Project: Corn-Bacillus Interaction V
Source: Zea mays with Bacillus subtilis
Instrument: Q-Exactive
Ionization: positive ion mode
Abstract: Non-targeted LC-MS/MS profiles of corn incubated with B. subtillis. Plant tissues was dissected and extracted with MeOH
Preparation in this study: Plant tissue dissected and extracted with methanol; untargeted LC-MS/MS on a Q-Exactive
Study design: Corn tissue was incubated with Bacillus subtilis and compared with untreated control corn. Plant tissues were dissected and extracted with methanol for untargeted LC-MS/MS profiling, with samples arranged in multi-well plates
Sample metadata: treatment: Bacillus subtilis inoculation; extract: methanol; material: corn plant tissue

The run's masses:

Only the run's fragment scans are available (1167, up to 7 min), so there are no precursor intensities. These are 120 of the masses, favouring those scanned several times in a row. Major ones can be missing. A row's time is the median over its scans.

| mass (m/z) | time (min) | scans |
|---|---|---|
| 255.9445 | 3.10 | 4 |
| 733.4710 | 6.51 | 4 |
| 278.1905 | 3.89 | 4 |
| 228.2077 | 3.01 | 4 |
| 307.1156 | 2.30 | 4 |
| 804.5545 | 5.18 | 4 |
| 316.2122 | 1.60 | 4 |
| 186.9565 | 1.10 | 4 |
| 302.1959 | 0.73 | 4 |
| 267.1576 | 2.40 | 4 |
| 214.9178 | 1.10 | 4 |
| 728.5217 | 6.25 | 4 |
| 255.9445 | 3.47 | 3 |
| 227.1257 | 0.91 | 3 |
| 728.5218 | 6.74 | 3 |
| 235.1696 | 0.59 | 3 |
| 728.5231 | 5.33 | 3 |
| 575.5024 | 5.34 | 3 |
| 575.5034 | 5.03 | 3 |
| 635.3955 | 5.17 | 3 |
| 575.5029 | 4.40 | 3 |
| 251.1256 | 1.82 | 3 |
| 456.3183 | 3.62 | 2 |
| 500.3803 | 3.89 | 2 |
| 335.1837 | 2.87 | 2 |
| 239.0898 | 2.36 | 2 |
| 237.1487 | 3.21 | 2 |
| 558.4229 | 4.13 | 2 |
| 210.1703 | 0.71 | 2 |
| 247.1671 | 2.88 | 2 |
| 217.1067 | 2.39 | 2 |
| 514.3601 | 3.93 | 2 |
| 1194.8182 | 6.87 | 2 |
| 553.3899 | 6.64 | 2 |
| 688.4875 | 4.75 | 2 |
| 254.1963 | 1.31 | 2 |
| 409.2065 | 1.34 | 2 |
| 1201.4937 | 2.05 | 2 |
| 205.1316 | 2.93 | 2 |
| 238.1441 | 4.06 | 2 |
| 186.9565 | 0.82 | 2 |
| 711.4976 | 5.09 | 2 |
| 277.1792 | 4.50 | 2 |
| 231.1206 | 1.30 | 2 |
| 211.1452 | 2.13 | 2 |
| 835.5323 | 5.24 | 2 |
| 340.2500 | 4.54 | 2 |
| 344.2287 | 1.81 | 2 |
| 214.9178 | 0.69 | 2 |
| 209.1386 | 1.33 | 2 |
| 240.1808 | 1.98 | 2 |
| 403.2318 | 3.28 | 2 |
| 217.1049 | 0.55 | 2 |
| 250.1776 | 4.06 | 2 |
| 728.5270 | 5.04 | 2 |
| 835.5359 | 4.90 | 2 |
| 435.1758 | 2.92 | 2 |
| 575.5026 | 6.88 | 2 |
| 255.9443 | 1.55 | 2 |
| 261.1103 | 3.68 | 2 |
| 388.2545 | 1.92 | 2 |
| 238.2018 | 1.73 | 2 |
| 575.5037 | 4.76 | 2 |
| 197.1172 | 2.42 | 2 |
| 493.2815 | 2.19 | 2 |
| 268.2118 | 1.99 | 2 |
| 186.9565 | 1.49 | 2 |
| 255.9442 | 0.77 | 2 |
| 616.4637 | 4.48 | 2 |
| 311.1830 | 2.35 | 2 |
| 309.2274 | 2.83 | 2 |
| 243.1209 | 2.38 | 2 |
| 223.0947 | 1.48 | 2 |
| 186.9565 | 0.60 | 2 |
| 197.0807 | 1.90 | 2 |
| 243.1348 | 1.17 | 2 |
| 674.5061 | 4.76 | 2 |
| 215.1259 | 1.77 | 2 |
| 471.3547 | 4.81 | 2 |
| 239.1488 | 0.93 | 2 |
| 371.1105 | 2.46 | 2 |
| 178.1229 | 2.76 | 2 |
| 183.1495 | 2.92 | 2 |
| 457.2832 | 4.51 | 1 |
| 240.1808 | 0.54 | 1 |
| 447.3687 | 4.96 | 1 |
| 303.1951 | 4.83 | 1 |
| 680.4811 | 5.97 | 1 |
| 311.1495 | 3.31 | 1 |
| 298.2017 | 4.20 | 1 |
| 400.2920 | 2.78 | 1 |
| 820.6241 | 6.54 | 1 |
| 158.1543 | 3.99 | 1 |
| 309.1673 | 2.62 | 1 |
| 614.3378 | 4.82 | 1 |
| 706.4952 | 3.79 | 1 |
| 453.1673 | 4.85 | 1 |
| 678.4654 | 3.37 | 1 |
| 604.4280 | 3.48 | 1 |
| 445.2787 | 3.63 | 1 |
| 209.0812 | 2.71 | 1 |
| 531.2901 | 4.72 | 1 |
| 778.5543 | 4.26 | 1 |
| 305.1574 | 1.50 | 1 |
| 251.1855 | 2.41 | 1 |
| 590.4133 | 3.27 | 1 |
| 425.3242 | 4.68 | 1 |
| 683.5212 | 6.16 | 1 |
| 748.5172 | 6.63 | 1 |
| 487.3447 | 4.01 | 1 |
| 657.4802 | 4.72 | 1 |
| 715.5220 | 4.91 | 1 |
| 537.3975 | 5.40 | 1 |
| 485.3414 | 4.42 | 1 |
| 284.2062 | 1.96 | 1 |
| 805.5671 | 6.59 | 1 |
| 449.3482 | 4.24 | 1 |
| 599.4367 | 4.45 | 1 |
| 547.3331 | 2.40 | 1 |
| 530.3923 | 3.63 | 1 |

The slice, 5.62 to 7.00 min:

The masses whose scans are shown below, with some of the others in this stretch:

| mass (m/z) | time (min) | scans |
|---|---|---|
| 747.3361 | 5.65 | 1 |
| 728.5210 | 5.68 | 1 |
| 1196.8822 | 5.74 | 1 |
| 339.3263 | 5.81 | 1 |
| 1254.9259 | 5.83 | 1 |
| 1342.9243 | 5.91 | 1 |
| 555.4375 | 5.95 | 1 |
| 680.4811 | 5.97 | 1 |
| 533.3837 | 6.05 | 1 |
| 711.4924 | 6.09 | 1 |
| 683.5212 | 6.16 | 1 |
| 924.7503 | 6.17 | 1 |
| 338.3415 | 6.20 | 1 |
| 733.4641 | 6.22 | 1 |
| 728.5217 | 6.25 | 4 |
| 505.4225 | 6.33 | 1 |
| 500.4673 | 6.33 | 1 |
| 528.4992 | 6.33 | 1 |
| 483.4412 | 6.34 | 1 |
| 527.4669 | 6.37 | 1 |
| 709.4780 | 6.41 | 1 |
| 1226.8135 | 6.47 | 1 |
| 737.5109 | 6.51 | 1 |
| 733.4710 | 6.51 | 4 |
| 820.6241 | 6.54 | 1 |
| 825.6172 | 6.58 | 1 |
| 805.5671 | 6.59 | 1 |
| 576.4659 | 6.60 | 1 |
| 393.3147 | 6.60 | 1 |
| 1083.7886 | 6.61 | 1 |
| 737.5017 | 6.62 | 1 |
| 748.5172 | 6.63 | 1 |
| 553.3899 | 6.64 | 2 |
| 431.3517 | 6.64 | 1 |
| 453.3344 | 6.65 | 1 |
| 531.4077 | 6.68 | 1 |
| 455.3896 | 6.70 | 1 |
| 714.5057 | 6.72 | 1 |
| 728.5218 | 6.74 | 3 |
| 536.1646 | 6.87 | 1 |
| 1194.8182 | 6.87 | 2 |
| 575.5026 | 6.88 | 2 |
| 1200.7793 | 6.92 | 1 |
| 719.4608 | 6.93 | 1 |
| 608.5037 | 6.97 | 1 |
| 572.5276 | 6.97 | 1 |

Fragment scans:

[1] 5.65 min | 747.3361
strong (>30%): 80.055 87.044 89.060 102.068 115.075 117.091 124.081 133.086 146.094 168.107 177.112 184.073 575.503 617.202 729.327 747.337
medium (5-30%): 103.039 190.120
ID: Precursor loses H2O to 729.327. Small ions: 103.039 C4H7O3+, 89.060 C4H9O2+, 87.044 C4H7O2+. Possible markers: 89.060 (polyethylene glycol unit).

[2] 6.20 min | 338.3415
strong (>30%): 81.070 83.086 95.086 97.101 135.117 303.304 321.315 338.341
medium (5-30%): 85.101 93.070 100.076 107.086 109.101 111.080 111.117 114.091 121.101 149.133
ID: Ion C22H44NO+, likely [M+H]+ of C22H43NO; structure open. (p = 0.98). Likely class: Fatty Acyls.
Fragment ions:
81.070 C6H9+
83.086 C6H11+
85.101 C6H13+
93.070 C7H9+
95.086 C7H11+
97.101 C7H13+
100.076 C5H10NO+
107.086 C8H11+
109.101 C8H13+
111.080 C7H11O+
111.117 C8H15+
114.091 C6H12NO+
121.101 C9H13+
135.117 C10H15+
149.133 C11H17+
303.304 C22H39+ loss of H2O + NH3
321.315 C22H41O+ loss of NH3
338.341 precursor

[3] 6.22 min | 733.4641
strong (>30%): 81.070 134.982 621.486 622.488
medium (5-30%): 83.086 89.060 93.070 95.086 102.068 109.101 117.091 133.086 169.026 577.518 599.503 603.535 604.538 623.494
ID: Small ions: 109.101 C8H13+, 95.086 C7H11+, 93.070 C7H9+, 89.060 C4H9O2+, 83.086 C6H11+, 81.070 C6H9+.

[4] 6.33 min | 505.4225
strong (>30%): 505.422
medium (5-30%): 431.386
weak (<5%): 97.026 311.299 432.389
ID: Ion C30H58NaO4+, likely [M+Na]+ of C30H58O4; structure open. Another ion of the same compound would help confirm this. (p = 0.90).
Fragment ions:
97.026 C3H6NaO2+
505.422 precursor

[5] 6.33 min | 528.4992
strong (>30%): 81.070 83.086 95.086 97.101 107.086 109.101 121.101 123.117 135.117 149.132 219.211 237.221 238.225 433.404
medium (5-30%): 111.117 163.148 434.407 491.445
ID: Ion C32H66NO4+, likely [M+NH4]+ of C32H62O4; structure open. (p = 0.95).
Fragment ions:
81.070 C6H9+
83.086 C6H11+
95.086 C7H11+
97.101 C7H13+
107.086 C8H11+
109.101 C8H13+
111.117 C8H15+
121.101 C9H13+
123.117 C9H15+
135.117 C10H15+
149.132 C11H17+
163.148 C12H19+
219.211 C16H27+
237.221 C16H29O+
433.404 C29H53O2+

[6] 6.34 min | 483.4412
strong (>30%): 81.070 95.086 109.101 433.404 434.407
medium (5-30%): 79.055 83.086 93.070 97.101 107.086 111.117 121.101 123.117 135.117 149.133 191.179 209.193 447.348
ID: Appears at about the same time as scan 4, and the two masses fit one molecule, C30H58O4, as [M+Na]+ there and [M+H]+ here. The ion is then C30H59O4+.
Fragment ions:
79.055 C6H7+
81.070 C6H9+
83.086 C6H11+
93.070 C7H9+
95.086 C7H11+
97.101 C7H13+
107.086 C8H11+
109.101 C8H13+
111.117 C8H15+
121.101 C9H13+
123.117 C9H15+
135.117 C10H15+
149.133 C11H17+
191.179 C14H23+
433.404 C29H53O2+

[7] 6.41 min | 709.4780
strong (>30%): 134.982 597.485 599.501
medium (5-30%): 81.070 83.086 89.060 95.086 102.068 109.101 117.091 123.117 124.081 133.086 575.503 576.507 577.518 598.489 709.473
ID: Ion C38H71NaO8P+, likely [M+Na]+ of C38H71O8P; structure open. (p = 0.99). Likely class: Glycerophospholipids.
Ranked candidates for C38H71O8P [M+Na]+:
CCCCCC=CCC=CCCCCCCCC(=O)OC(COC(=O)CCCCCCCCCCCCCCC)COP(=O)(O)OC: 0.21
CCCC=CCC=CCCCCCCCC(=O)OC(COC(=O)CCCCCCCCCCCCCCCCC)COP(=O)(O)OC: 0.04
CCCCCC=CCC=CCCCCCCCCCC(=O)OC(COC(=O)CCCCCCCCCCCCC)COP(=O)(O)OC: 0.03
CCCCCCC=CCC=CCCCCCCCC(=O)OC(COC(=O)CCCCCCCCCCCCCC)COP(=O)(O)OC: 0.03
none of these: 0.69
Fragment ions:
81.070 C6H9+
83.086 C6H11+
95.086 C7H11+
109.101 C8H13+
117.091 C6H13O2+
123.117 C9H15+
134.982 CH5NaO4P+
599.501 C37H68NaO4+
709.473 precursor

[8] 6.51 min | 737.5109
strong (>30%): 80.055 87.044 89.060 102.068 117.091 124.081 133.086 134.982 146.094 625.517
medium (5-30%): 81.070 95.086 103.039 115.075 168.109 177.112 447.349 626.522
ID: Ion formula probably C40H75NaO8P+. Another ion of the same compound would help confirm this. (p = 0.68).
Fragment ions:
81.070 C6H9+
87.044 C4H7O2+
95.086 C7H11+
103.039 C4H7O3+
115.075 C6H11O2+
117.091 C6H13O2+
134.982 CH5NaO4P+
447.349 C28H47O4+

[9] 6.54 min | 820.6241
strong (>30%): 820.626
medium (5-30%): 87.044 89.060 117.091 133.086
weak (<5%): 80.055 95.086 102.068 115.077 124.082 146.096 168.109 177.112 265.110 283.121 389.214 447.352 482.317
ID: Ion formula probably C48H87NO7P+. This scan alone may not settle the call. (p = 0.77).
Fragment ions:
87.044 C4H7O2+
95.086 C7H11+
117.091 C6H13O2+
146.096 C10H12N+
820.626 precursor

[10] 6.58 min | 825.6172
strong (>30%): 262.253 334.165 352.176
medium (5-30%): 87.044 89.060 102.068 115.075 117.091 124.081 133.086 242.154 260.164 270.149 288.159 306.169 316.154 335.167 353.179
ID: Small ions: 89.060 C4H9O2+, 87.044 C4H7O2+. Possible markers: 89.060 (polyethylene glycol unit).

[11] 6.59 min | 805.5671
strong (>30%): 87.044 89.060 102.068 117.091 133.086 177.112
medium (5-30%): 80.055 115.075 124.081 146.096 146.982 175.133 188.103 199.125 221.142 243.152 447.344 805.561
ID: Small ions: 89.060 C4H9O2+, 87.044 C4H7O2+. Possible markers: 89.060 (polyethylene glycol unit).

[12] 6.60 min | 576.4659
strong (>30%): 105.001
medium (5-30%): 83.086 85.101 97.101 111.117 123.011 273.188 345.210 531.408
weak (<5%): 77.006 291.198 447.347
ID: Ion C32H66NO5S+, likely [M+NH4]+ of C32H62O5S; structure open. (p = 0.81). Likely class: Carboxylic acids and derivatives.
Ranked candidates for C32H62O5S [M+NH4]+:
CCCCCCCCCCCCCCOC(=O)CCS(=O)CCC(=O)OCCCCCCCCCCCC (in silico): 0.19
none of these: 0.81
Fragment ions:
77.006 C2H5OS+
83.086 C6H11+
85.101 C6H13+
97.101 C7H13+
105.001 C3H5O2S+
111.117 C8H15+
123.011 C3H7O3S+
273.188 C15H29O2S+
291.198 C15H31O3S+
447.347 C25H51O4S+
531.408 C30H59O5S+ loss of C2H7N

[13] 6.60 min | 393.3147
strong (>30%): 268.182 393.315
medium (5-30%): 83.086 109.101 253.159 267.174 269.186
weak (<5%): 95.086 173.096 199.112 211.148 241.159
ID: Ion formula probably C28H41O+. This scan alone may not settle the call. (p = 0.76).
Ranked candidates for C28H40O [M+H]+:
Ergosta-4,6,8(14),22-tetraen-3-one, CC(C)C(C)C=CC(C)C1CCC2=C3C=CC4=CC(=O)CCC4(C)C3CCC21C: 0.38
none of these: 0.62
Fragment ions:
83.086 C6H11+
95.086 C7H11+
109.101 C8H13+
173.096 C12H13O+
199.112 C14H15O+
211.148 C16H19+
241.159 C17H21O+
253.159 C18H21O+
267.174 C19H23O+
393.315 precursor

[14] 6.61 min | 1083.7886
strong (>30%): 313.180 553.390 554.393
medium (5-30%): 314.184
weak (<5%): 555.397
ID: Ion formula C60H116NaO10S2+; adduct and structure open. Another ion of the same compound would help confirm this. Some main peaks are unassigned, so the spectrum may be mixed.

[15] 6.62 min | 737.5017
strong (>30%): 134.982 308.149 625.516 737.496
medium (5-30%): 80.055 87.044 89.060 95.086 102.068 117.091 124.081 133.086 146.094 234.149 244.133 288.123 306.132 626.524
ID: Small ions: 95.086 C7H11+, 89.060 C4H9O2+, 87.044 C4H7O2+. Possible markers: 89.060 (polyethylene glycol unit).

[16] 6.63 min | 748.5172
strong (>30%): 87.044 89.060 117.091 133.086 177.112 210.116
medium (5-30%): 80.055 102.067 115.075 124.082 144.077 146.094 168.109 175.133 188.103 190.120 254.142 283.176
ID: Small ions: 89.060 C4H9O2+, 87.044 C4H7O2+. Possible markers: 89.060 (polyethylene glycol unit).

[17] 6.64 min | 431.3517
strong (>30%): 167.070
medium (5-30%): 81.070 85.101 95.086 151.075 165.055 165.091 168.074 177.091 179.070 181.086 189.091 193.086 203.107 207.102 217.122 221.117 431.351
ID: Ion C28H47O3+, likely [M+H]+ of C28H46O3; structure open. (p = 0.75).
Ranked candidates for C28H46O3 [M+H]+:
CC(=CCC1=C(O)C(C)=C(C)C(=O)C1=O)CCCC(C)CCCC(C)CCCC(C)C: 0.25
CC1=C(C)C2=C(CCC(C)(CCCC(C)CCCC(C)CCCC(C)C)O2)C(=O)C1=O: 0.19
2-hexadecyl-2,7,8-trimethyl-3,4-dihydrochromene-5,6-dione, CCCCCCCCCCCCCCCCC1(C)CCC2=C(O1)C(C)=C(C)C(=O)C2=O: 0.03
none of these: 0.53
Fragment ions:
81.070 C6H9+
85.101 C6H13+
95.086 C7H11+
151.075 C9H11O2+
165.055 C9H9O3+
165.091 C10H13O2+
167.070 C9H11O3+
177.091 C11H13O2+
179.070 C10H11O3+
181.086 C10H13O3+
189.091 C12H13O2+
193.086 C11H13O3+
203.107 C13H15O2+
207.102 C12H15O3+
217.122 C14H17O2+
221.117 C13H17O3+
431.351 precursor

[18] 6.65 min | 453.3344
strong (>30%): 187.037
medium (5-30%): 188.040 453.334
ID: Comes out with scan 17, and together they fit one molecule, C28H46O3, as [M+H]+ there and [M+Na]+ here. The ion is then C28H46NaO3+.
Ranked candidates for C28H46O3 [M+Na]+:
Cc1c(O)cc2c(c1C=O)OC(C)(CCCC(C)CCCC(C)CCCC(C)C)CC2: 0.11
Cc1cc(O)c(C=O)c2c1OC(C)(CCCC(C)CCCC(C)CCCC(C)C)CC2: 0.10
CC(=O)c1c(O)ccc2c1OC(C)(CCCC(C)CCCC(C)CCCC(C)C)CC2: 0.06
CC(=O)c1cc2c(cc1O)OC(C)(CCCC(C)CCCC(C)CCCC(C)C)CC2: 0.04
none of these: 0.69
Fragment ions:
187.037 C9H8NaO3+
453.334 precursor

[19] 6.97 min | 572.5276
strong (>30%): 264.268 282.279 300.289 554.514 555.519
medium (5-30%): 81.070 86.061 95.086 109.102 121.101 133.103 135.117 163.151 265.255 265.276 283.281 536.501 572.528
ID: Tentatively the lipid Cer 34:0;O4 (C34H69NO5, [M+H]+). (p = 0.54).
Fragment ions:
81.070 C6H9+
86.061 C4H8NO+
95.086 C7H11+
109.102 C8H13+
121.101 C9H13+
135.117 C10H15+
264.268 C18H34N+
282.279 C18H36NO+
300.289 C18H38NO2+
536.501 C34H66NO3+ loss of 2 H2O
554.514 C34H68NO4+ loss of H2O
572.528 precursor

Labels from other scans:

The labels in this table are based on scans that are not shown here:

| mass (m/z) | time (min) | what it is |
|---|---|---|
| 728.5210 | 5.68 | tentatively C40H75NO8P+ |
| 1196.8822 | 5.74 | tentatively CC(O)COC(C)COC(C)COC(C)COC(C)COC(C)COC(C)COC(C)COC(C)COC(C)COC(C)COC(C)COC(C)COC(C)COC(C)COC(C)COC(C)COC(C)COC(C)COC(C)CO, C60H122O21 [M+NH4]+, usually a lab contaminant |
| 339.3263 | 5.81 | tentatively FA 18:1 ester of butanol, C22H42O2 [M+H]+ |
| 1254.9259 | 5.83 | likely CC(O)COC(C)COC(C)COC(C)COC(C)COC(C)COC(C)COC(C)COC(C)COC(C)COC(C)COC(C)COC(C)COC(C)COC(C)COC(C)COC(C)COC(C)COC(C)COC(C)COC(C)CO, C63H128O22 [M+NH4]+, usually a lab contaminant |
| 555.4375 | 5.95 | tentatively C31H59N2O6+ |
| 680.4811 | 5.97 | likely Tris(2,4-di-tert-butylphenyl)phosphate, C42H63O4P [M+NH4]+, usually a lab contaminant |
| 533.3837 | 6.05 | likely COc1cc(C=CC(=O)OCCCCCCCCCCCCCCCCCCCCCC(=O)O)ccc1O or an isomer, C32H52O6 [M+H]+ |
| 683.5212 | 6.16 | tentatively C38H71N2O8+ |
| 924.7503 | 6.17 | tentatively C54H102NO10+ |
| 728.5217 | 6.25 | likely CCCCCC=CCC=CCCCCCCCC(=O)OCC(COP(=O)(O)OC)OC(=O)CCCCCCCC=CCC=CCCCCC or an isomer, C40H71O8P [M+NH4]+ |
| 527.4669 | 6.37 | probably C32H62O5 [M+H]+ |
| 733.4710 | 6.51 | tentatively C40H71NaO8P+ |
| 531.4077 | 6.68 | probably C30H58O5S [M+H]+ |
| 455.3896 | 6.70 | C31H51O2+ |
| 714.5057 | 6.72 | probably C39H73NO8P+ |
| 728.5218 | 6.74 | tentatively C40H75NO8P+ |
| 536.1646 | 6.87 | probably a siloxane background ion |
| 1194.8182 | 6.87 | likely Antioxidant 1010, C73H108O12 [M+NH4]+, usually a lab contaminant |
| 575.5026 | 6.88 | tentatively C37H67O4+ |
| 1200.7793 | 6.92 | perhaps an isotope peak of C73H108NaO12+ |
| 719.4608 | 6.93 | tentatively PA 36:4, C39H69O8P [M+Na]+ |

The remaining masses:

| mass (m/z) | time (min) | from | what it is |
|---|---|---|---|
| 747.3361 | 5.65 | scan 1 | unknown |
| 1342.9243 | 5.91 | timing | probably [2M+NH4]+ of the molecule that gives 680.4811 (likely Tris(2,4-di-tert-butylphenyl)phosphate), usually a lab contaminant |
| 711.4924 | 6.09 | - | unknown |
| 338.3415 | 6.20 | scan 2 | probably C22H43NO [M+H]+ |
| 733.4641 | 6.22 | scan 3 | unknown |
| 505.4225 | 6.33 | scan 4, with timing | probably [M+Na]+ of the molecule that gives 483.4412 (C30H58O4) |
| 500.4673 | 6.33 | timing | probably [M+NH4]+ of the molecule that gives 483.4412 (C30H58O4) |
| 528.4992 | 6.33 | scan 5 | probably C32H62O4 [M+NH4]+ |
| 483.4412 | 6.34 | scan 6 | probably C30H58O4 [M+H]+ |
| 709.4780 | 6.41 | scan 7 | probably C38H71O8P [M+Na]+ |
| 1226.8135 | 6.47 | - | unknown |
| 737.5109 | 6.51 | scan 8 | tentatively C40H75NaO8P+ |
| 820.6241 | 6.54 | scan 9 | tentatively C48H87NO7P+ |
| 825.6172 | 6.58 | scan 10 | unknown |
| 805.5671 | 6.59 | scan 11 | unknown |
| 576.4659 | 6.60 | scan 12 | probably C32H62O5S [M+NH4]+ |
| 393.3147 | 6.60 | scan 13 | tentatively C28H41O+ |
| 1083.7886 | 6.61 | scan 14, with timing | probably [2M+Na]+ of the molecule that gives 531.4077 (C30H58O5S) |
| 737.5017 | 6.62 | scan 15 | unknown |
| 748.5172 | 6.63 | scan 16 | unknown |
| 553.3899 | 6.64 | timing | probably [M+Na]+ of the molecule that gives 531.4077 (C30H58O5S) |
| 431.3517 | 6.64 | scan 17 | probably C28H46O3 [M+H]+ |
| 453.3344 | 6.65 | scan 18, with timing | probably [M+Na]+ of the molecule that gives 431.3517 (C28H46O3) |
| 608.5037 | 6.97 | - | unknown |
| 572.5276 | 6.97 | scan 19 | tentatively Cer 34:0;O4, C34H69NO5 [M+H]+ |

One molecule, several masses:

- At 5.97 min, 2 masses probably come from one molecule, likely Tris(2,4-di-tert-butylphenyl)phosphate (C42H63O4P), usually a lab contaminant: 680.4811 [M+NH4]+ and 1342.9243 [2M+NH4]+.
- At 6.34 min, 3 masses probably come from one molecule, C30H58O4: 483.4412 [M+H]+, 505.4225 [M+Na]+ and 500.4673 [M+NH4]+.
- At 6.64 min, 2 masses probably come from one molecule, C28H46O3: 431.3517 [M+H]+ and 453.3344 [M+Na]+.
- At 6.68 min, 3 masses probably come from one molecule, C30H58O5S: 531.4077 [M+H]+, 553.3899 [M+Na]+ and 1083.7886 [2M+Na]+.